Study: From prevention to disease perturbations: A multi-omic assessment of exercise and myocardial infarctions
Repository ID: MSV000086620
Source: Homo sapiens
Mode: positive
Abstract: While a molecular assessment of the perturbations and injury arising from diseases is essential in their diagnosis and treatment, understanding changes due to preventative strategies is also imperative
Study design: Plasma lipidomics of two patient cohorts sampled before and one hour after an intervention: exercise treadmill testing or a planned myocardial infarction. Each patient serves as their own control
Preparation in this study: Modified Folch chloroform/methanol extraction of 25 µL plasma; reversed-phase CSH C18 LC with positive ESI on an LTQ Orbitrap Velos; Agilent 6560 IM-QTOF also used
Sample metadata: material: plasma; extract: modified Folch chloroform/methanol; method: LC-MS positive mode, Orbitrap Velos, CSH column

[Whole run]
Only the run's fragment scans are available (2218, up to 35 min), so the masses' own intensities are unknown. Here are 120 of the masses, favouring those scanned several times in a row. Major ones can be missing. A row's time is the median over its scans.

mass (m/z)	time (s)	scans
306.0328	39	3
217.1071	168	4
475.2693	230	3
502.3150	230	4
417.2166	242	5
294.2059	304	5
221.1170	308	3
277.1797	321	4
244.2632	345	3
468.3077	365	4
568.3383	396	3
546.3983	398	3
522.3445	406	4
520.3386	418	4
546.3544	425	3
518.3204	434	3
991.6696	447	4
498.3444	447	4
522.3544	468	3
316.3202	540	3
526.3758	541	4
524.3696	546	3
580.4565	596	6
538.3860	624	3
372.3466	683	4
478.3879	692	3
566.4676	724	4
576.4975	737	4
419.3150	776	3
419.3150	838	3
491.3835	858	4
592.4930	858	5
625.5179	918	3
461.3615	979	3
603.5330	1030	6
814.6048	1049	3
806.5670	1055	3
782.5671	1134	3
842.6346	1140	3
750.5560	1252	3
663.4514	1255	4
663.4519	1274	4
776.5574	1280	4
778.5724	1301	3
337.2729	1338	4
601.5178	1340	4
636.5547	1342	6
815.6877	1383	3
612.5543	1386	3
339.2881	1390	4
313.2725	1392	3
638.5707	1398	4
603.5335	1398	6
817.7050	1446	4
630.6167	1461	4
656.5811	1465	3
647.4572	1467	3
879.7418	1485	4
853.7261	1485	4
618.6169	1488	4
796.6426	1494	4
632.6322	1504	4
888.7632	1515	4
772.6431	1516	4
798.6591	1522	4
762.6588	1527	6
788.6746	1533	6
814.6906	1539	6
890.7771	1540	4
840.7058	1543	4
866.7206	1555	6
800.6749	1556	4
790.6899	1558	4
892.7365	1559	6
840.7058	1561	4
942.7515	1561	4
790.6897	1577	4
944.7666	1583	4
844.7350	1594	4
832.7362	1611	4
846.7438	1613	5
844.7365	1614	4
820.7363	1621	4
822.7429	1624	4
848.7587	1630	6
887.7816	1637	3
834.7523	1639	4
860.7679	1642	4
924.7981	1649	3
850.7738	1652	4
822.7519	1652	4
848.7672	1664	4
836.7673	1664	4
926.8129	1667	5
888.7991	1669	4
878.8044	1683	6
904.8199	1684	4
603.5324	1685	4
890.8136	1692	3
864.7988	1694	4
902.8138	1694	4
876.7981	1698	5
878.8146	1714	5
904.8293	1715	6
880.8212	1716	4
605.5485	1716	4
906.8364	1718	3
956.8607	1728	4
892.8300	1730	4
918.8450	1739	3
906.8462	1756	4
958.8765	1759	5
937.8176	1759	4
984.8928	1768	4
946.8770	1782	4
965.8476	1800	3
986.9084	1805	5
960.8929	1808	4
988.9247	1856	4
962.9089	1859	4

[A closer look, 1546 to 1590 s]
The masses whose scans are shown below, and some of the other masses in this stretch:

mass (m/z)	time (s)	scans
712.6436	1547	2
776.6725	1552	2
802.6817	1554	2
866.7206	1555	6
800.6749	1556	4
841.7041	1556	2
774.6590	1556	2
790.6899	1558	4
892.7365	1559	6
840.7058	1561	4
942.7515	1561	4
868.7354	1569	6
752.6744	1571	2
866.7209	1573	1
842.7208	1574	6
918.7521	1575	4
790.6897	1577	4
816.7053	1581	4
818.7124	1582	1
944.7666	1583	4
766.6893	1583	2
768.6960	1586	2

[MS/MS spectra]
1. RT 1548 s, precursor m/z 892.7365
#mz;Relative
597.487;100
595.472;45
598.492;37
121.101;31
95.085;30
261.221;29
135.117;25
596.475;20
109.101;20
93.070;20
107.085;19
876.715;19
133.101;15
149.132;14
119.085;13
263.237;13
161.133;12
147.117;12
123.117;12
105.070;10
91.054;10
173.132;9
[M+NH4]+ of TG 54:8, C57H94O6 (rule-based lipid annotation).
Annotated peaks: 91.054 C7H7+; 93.070 C7H9+; 95.085 C7H11+; 105.070 C8H9+; 107.085 C8H11+; 109.101 C8H13+; 119.085 C9H11+; 121.101 C9H13+; 123.117 C9H15+; 133.101 C10H13+; 135.117 C10H15+; 147.117 C11H15+; 149.132 C11H17+; 161.133 C12H17+; 173.132 C13H17+; 261.221 C18H29O+; 263.237 C18H31O+; 595.472 C39H63O4+; 597.487 C39H65O4+

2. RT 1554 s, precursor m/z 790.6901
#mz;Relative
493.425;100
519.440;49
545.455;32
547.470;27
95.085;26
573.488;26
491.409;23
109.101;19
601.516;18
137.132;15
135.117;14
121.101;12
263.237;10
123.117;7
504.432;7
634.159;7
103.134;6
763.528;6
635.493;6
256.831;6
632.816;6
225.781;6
Lipid: TG 46:3 (C49H88O6, [M+NH4]+).
Annotated peaks: 95.085 C7H11+; 109.101 C8H13+; 121.101 C9H13+; 123.117 C9H15+; 135.117 C10H15+; 137.132 C10H17+; 263.237 C18H31O+; 491.409 C31H55O4+; 493.425 C31H57O4+; 519.440 C33H59O4+; 545.455 C35H61O4+; 547.470 C35H63O4+; 573.488 C37H65O4+

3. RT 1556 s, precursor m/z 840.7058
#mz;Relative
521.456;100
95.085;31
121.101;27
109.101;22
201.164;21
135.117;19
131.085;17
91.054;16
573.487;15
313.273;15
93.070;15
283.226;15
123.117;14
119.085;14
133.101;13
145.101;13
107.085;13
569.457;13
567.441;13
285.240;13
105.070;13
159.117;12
C53H94NO6+; most likely C53H90O6 as [M+NH4]+. No structure assigned. Estimated probability 0.97.
Annotated peaks: 91.054 C7H7+; 93.070 C7H9+; 95.085 C7H11+; 105.070 C8H9+; 107.085 C8H11+; 109.101 C8H13+; 119.085 C9H11+; 121.101 C9H13+; 123.117 C9H15+; 131.085 C10H11+; 133.101 C10H13+; 135.117 C10H15+; 145.101 C11H13+; 159.117 C12H15+; 201.164 C15H21+; 283.226 C17H31O3+; 313.273 C19H37O3+; 521.456 C33H61O4+; 567.441 C37H59O4+; 569.457 C37H61O4+; 573.487 C37H65O4+

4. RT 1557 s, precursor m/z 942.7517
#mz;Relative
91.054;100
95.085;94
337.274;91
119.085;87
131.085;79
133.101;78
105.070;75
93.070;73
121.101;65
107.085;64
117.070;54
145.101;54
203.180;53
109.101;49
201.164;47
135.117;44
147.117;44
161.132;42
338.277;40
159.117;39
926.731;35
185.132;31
C61H100NO6+; most likely C61H96O6 as [M+NH4]+. No structure assigned. Estimated probability 0.98.
Annotated peaks: 91.054 C7H7+; 93.070 C7H9+; 95.085 C7H11+; 105.070 C8H9+; 107.085 C8H11+; 109.101 C8H13+; 117.070 C9H9+; 119.085 C9H11+; 121.101 C9H13+; 131.085 C10H11+; 133.101 C10H13+; 135.117 C10H15+; 145.101 C11H13+; 147.117 C11H15+; 159.117 C12H15+; 161.132 C12H17+; 185.132 C14H17+; 201.164 C15H21+; 203.180 C15H23+; 337.274 C21H37O3+

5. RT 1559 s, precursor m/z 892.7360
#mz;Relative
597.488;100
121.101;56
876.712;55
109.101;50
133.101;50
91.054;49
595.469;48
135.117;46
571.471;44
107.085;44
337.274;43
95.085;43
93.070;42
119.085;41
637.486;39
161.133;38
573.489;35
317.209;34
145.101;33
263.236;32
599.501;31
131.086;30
[M+NH4]+ of TG 54:8, C57H94O6 (rule-based lipid annotation).
Annotated peaks: 91.054 C7H7+; 93.070 C7H9+; 95.085 C7H11+; 107.085 C8H11+; 109.101 C8H13+; 119.085 C9H11+; 121.101 C9H13+; 131.086 C10H11+; 133.101 C10H13+; 135.117 C10H15+; 145.101 C11H13+; 161.133 C12H17+; 263.236 C18H31O+; 337.274 C21H37O3+; 571.471 C37H63O4+; 573.489 C37H65O4+; 597.488 C39H65O4+; 599.501 C39H67O4+

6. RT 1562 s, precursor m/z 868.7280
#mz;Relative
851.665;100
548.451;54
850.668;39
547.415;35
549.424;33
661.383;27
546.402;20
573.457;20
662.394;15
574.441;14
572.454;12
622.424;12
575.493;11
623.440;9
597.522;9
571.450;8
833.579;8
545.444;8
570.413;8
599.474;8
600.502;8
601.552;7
Tentative composition C55H96NO6+. The selected precursor is its M+2 isotope peak.

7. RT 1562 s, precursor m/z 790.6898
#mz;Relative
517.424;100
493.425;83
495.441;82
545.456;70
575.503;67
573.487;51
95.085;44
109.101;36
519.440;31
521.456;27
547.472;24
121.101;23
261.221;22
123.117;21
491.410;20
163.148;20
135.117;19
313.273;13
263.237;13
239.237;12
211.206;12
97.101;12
Lipid: TG 46:3 (C49H88O6, [M+NH4]+).
Annotated peaks: 95.085 C7H11+; 97.101 C7H13+; 109.101 C8H13+; 121.101 C9H13+; 123.117 C9H15+; 135.117 C10H15+; 163.148 C12H19+; 211.206 C14H27O+; 239.237 C16H31O+; 261.221 C18H29O+; 263.237 C18H31O+; 313.273 C19H37O3+; 491.410 C31H55O4+; 493.425 C31H57O4+; 495.441 C31H59O4+; 517.424 C33H57O4+; 519.440 C33H59O4+; 521.456 C33H61O4+; 545.456 C35H61O4+; 547.472 C35H63O4+; 573.487 C37H65O4+; 575.503 C37H67O4+

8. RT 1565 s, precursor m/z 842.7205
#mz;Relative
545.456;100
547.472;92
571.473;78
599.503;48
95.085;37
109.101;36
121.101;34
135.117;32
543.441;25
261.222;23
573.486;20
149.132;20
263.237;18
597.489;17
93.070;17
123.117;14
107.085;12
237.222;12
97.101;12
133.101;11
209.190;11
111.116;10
triacylglycerol; TG 50:5; C53H92O6; [M+NH4]+.
Annotated peaks: 93.070 C7H9+; 95.085 C7H11+; 97.101 C7H13+; 107.085 C8H11+; 109.101 C8H13+; 111.116 C8H15+; 121.101 C9H13+; 123.117 C9H15+; 133.101 C10H13+; 135.117 C10H15+; 149.132 C11H17+; 209.190 C14H25O+; 237.222 C16H29O+; 261.222 C18H29O+; 263.237 C18H31O+; 543.441 C35H59O4+; 545.456 C35H61O4+; 547.472 C35H63O4+; 571.473 C37H63O4+; 573.486 C37H65O4+; 597.489 C39H65O4+; 599.503 C39H67O4+

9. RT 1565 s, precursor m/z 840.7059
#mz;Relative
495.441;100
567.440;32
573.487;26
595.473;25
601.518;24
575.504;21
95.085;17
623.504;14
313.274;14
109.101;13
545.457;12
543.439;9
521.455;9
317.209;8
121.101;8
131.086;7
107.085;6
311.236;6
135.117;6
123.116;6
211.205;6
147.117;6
[M+NH4]+ of TG 50:6, C53H90O6 (rule-based lipid annotation).
Annotated peaks: 95.085 C7H11+; 107.085 C8H11+; 109.101 C8H13+; 121.101 C9H13+; 123.116 C9H15+; 131.086 C10H11+; 135.117 C10H15+; 147.117 C11H15+; 211.205 C14H27O+; 311.236 C22H31O+; 313.274 C19H37O3+; 495.441 C31H59O4+; 521.455 C33H61O4+; 543.439 C35H59O4+; 545.457 C35H61O4+; 567.440 C37H59O4+; 573.487 C37H65O4+; 575.504 C37H67O4+; 595.473 C39H63O4+; 601.518 C39H69O4+; 623.504 C41H67O4+

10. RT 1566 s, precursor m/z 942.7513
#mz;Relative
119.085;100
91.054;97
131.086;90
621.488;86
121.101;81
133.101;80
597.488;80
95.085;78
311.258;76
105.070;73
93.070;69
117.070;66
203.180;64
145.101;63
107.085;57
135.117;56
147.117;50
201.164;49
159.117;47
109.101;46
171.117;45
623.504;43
C61H100NO6+; most likely C61H96O6 as [M+NH4]+. No structure assigned. Estimated probability 0.98.
Annotated peaks: 91.054 C7H7+; 93.070 C7H9+; 95.085 C7H11+; 105.070 C8H9+; 107.085 C8H11+; 109.101 C8H13+; 117.070 C9H9+; 119.085 C9H11+; 121.101 C9H13+; 131.086 C10H11+; 133.101 C10H13+; 135.117 C10H15+; 145.101 C11H13+; 147.117 C11H15+; 159.117 C12H15+; 171.117 C13H15+; 201.164 C15H21+; 203.180 C15H23+; 311.258 C19H35O3+; 597.488 C39H65O4+; 621.488 C41H65O4+; 623.504 C41H67O4+

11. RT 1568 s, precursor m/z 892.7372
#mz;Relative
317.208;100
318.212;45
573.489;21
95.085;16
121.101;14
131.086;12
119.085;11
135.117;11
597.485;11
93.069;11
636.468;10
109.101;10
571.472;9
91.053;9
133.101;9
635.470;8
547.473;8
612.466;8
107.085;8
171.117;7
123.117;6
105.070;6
[M+NH4]+ of TG 54:8, C57H94O6 (rule-based lipid annotation). Sum composition; the individual chains are not resolved.
Annotated peaks: 91.053 C7H7+; 93.069 C7H9+; 95.085 C7H11+; 105.070 C8H9+; 107.085 C8H11+; 109.101 C8H13+; 119.085 C9H11+; 121.101 C9H13+; 123.117 C9H15+; 131.086 C10H11+; 133.101 C10H13+; 135.117 C10H15+; 171.117 C13H15+; 547.473 C35H63O4+; 571.472 C37H63O4+; 573.489 C37H65O4+; 597.485 C39H65O4+

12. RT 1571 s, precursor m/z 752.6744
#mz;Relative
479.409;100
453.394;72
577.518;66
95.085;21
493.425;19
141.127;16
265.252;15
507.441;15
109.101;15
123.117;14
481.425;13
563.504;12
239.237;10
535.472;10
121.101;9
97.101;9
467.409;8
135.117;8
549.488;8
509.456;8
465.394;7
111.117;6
triacylglycerol; TG 43:1; C46H86O6; [M+NH4]+.
Annotated peaks: 95.085 C7H11+; 97.101 C7H13+; 109.101 C8H13+; 111.117 C8H15+; 121.101 C9H13+; 123.117 C9H15+; 135.117 C10H15+; 141.127 C9H17O+; 239.237 C16H31O+; 265.252 C18H33O+; 453.394 C28H53O4+; 465.394 C29H53O4+; 467.409 C29H55O4+; 479.409 C30H55O4+; 481.425 C30H57O4+; 493.425 C31H57O4+; 507.441 C32H59O4+; 509.456 C32H61O4+; 535.472 C34H63O4+; 549.488 C35H65O4+; 563.504 C36H67O4+; 577.518 C37H69O4+

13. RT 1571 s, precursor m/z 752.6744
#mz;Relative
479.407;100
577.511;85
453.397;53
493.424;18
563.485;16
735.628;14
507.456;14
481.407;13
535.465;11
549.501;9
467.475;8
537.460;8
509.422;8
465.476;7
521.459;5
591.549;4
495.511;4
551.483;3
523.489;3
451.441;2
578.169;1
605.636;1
The ion is C46H90NO6+.

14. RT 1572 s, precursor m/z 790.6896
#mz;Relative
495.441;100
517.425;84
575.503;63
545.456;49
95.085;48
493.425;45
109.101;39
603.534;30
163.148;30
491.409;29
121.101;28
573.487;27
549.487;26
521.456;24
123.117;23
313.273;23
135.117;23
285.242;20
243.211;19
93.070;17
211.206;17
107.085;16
Level 3: TG 46:3 | C49H88O6 | [M+NH4]+.
Annotated peaks: 93.070 C7H9+; 95.085 C7H11+; 107.085 C8H11+; 109.101 C8H13+; 121.101 C9H13+; 123.117 C9H15+; 135.117 C10H15+; 163.148 C12H19+; 211.206 C14H27O+; 243.211 C18H27+; 285.242 C17H33O3+; 313.273 C19H37O3+; 491.409 C31H55O4+; 493.425 C31H57O4+; 495.441 C31H59O4+; 517.425 C33H57O4+; 521.456 C33H61O4+; 545.456 C35H61O4+; 549.487 C35H65O4+; 573.487 C37H65O4+; 575.503 C37H67O4+; 603.534 C39H71O4+

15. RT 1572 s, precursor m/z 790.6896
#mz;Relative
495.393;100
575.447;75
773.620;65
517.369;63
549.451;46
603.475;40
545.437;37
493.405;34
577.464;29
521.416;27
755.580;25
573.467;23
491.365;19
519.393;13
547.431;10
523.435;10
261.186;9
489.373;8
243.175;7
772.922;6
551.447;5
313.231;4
Tentative composition C49H92NO6+. Some main peaks are unassigned, so the spectrum may be mixed.

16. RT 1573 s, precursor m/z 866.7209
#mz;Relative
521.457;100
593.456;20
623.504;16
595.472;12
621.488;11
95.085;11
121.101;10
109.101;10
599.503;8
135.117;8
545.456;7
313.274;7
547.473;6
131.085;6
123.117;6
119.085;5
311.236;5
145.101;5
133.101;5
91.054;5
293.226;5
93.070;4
Lipid: TG 52:7 (C55H92O6, [M+NH4]+).
Annotated peaks: 91.054 C7H7+; 93.070 C7H9+; 95.085 C7H11+; 109.101 C8H13+; 119.085 C9H11+; 121.101 C9H13+; 123.117 C9H15+; 131.085 C10H11+; 133.101 C10H13+; 135.117 C10H15+; 145.101 C11H13+; 293.226 C22H29+; 311.236 C22H31O+; 313.274 C19H37O3+; 521.457 C33H61O4+; 545.456 C35H61O4+; 547.473 C35H63O4+; 593.456 C39H61O4+; 595.472 C39H63O4+; 599.503 C39H67O4+; 621.488 C41H65O4+; 623.504 C41H67O4+

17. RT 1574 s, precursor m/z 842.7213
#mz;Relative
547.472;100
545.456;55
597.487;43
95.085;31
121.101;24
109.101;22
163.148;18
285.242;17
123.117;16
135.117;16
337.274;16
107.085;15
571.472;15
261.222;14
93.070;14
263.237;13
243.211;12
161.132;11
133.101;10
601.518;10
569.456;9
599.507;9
[M+NH4]+ of TG 50:5, C53H92O6 (rule-based lipid annotation).
Annotated peaks: 93.070 C7H9+; 95.085 C7H11+; 107.085 C8H11+; 109.101 C8H13+; 121.101 C9H13+; 123.117 C9H15+; 133.101 C10H13+; 135.117 C10H15+; 161.132 C12H17+; 163.148 C12H19+; 243.211 C18H27+; 261.222 C18H29O+; 263.237 C18H31O+; 285.242 C17H33O3+; 337.274 C21H37O3+; 545.456 C35H61O4+; 547.472 C35H63O4+; 569.456 C37H61O4+; 571.472 C37H63O4+; 597.487 C39H65O4+; 601.518 C39H69O4+

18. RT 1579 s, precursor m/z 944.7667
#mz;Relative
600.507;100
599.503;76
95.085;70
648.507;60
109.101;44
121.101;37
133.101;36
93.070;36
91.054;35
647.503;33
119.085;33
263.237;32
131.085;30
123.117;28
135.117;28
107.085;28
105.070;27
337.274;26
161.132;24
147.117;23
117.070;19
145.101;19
Lipid: TG 58:10 (C61H98O6, [M+NH4]+).
Annotated peaks: 91.054 C7H7+; 93.070 C7H9+; 95.085 C7H11+; 105.070 C8H9+; 107.085 C8H11+; 109.101 C8H13+; 117.070 C9H9+; 119.085 C9H11+; 121.101 C9H13+; 123.117 C9H15+; 131.085 C10H11+; 133.101 C10H13+; 135.117 C10H15+; 145.101 C11H13+; 147.117 C11H15+; 161.132 C12H17+; 263.237 C18H31O+; 337.274 C21H37O3+; 599.503 C39H67O4+; 647.503 C43H67O4+

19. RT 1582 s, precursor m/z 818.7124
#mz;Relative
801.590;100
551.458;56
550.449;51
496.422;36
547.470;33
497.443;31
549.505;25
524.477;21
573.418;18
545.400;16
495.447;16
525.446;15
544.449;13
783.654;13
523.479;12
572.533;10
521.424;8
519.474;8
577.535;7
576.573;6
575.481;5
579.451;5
Tentative composition C51H94NO6+. The selected precursor is its M+2 isotope peak.

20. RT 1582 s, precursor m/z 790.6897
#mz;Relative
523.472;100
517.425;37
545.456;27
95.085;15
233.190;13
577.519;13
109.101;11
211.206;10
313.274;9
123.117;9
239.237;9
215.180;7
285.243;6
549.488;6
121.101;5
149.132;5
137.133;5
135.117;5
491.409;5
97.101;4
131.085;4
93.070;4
Level 3: TG 46:3 | C49H88O6 | [M+NH4]+.
Annotated peaks: 95.085 C7H11+; 97.101 C7H13+; 109.101 C8H13+; 121.101 C9H13+; 123.117 C9H15+; 135.117 C10H15+; 137.133 C10H17+; 149.132 C11H17+; 211.206 C14H27O+; 215.180 C16H23+; 233.190 C16H25O+; 239.237 C16H31O+; 285.243 C17H33O3+; 313.274 C19H37O3+; 491.409 C31H55O4+; 517.425 C33H57O4+; 523.472 C33H63O4+; 545.456 C35H61O4+; 549.488 C35H65O4+; 577.519 C37H69O4+

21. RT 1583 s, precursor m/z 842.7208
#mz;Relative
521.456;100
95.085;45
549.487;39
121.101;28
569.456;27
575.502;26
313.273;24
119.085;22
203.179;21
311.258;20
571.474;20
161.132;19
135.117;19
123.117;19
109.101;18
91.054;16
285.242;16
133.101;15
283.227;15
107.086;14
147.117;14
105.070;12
Lipid: TG 50:5 (C53H92O6, [M+NH4]+).
Annotated peaks: 91.054 C7H7+; 95.085 C7H11+; 105.070 C8H9+; 107.086 C8H11+; 109.101 C8H13+; 119.085 C9H11+; 121.101 C9H13+; 123.117 C9H15+; 133.101 C10H13+; 135.117 C10H15+; 147.117 C11H15+; 161.132 C12H17+; 203.179 C15H23+; 283.227 C17H31O3+; 285.242 C17H33O3+; 311.258 C19H35O3+; 313.273 C19H37O3+; 521.456 C33H61O4+; 549.487 C35H65O4+; 569.456 C37H61O4+; 575.502 C37H67O4+

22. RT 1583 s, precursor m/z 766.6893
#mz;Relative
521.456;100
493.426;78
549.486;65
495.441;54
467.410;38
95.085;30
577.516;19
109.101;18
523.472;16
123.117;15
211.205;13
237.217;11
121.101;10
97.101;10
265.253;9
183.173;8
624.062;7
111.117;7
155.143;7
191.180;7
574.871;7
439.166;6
Level 3: TG 44:1 | C47H88O6 | [M+NH4]+.
Annotated peaks: 95.085 C7H11+; 97.101 C7H13+; 109.101 C8H13+; 111.117 C8H15+; 121.101 C9H13+; 123.117 C9H15+; 155.143 C10H19O+; 211.205 C14H27O+; 265.253 C18H33O+; 467.410 C29H55O4+; 493.426 C31H57O4+; 495.441 C31H59O4+; 521.456 C33H61O4+; 523.472 C33H63O4+; 549.486 C35H65O4+

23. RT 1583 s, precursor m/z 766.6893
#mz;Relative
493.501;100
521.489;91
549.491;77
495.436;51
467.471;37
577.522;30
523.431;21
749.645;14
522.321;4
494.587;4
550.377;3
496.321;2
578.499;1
Tentative composition C47H92NO6+.

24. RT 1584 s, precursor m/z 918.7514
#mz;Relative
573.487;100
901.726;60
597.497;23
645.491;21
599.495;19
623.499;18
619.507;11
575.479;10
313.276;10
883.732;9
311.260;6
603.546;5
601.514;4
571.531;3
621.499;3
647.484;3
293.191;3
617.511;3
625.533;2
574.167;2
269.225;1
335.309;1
The ion is C59H100NO6+. Estimated probability 0.91. Likely class: Glycerolipids.
Annotated peaks: 573.487 C37H65O4+; 619.507 C42H67O3+; 901.726 C59H97O6+ (loss of NH3)

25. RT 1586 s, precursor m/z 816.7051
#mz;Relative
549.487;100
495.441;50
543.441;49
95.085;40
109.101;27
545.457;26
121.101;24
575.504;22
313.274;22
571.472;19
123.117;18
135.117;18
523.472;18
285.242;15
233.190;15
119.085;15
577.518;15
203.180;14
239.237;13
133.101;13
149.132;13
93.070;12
[M+NH4]+ of TG 48:4, C51H90O6 (rule-based lipid annotation).
Annotated peaks: 93.070 C7H9+; 95.085 C7H11+; 109.101 C8H13+; 119.085 C9H11+; 121.101 C9H13+; 123.117 C9H15+; 133.101 C10H13+; 135.117 C10H15+; 149.132 C11H17+; 203.180 C15H23+; 233.190 C16H25O+; 239.237 C16H31O+; 285.242 C17H33O3+; 313.274 C19H37O3+; 495.441 C31H59O4+; 523.472 C33H63O4+; 543.441 C35H59O4+; 545.457 C35H61O4+; 549.487 C35H65O4+; 571.472 C37H63O4+; 575.504 C37H67O4+; 577.518 C37H69O4+

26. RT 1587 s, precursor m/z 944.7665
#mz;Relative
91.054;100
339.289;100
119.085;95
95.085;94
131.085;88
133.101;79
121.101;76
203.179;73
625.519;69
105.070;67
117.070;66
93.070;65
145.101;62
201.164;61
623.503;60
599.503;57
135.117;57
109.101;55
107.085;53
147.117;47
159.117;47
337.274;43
triacylglycerol; TG 58:10; C61H98O6; [M+NH4]+.
Annotated peaks: 91.054 C7H7+; 93.070 C7H9+; 95.085 C7H11+; 105.070 C8H9+; 107.085 C8H11+; 109.101 C8H13+; 117.070 C9H9+; 119.085 C9H11+; 121.101 C9H13+; 131.085 C10H11+; 133.101 C10H13+; 135.117 C10H15+; 145.101 C11H13+; 147.117 C11H15+; 159.117 C12H15+; 201.164 C15H21+; 203.179 C15H23+; 337.274 C21H37O3+; 339.289 C21H39O3+; 599.503 C39H67O4+; 623.503 C41H67O4+; 625.519 C41H69O4+

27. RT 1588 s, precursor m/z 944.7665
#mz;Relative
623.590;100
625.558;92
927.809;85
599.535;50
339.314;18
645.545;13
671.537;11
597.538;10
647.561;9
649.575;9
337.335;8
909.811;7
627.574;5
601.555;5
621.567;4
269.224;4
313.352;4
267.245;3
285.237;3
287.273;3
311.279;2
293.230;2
Tentative composition C61H102NO6+.

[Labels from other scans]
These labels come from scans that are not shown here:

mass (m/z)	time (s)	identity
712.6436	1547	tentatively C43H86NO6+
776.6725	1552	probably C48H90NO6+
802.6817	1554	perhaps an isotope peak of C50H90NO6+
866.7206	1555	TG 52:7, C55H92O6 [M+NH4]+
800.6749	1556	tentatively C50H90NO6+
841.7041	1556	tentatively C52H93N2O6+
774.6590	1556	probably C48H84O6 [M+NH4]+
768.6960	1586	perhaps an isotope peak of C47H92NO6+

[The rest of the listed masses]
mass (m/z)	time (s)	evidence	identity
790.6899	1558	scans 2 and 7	TG 46:3, C49H88O6 [M+NH4]+
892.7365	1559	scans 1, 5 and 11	TG 54:8, C57H94O6 [M+NH4]+
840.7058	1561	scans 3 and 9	TG 50:6, C53H90O6 [M+NH4]+
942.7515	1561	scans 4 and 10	probably C61H96O6 [M+NH4]+
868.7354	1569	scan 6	perhaps an isotope peak of C55H96NO6+
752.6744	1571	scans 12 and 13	TG 43:1, C46H86O6 [M+NH4]+
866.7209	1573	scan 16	TG 52:7, C55H92O6 [M+NH4]+
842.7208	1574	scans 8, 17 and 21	TG 50:5, C53H92O6 [M+NH4]+
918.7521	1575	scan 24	C59H100NO6+
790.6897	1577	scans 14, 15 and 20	TG 46:3, C49H88O6 [M+NH4]+
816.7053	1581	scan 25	TG 48:4, C51H90O6 [M+NH4]+
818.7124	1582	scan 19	perhaps an isotope peak of C51H94NO6+
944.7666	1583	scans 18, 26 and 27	TG 58:10, C61H98O6 [M+NH4]+
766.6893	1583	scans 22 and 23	TG 44:1, C47H88O6 [M+NH4]+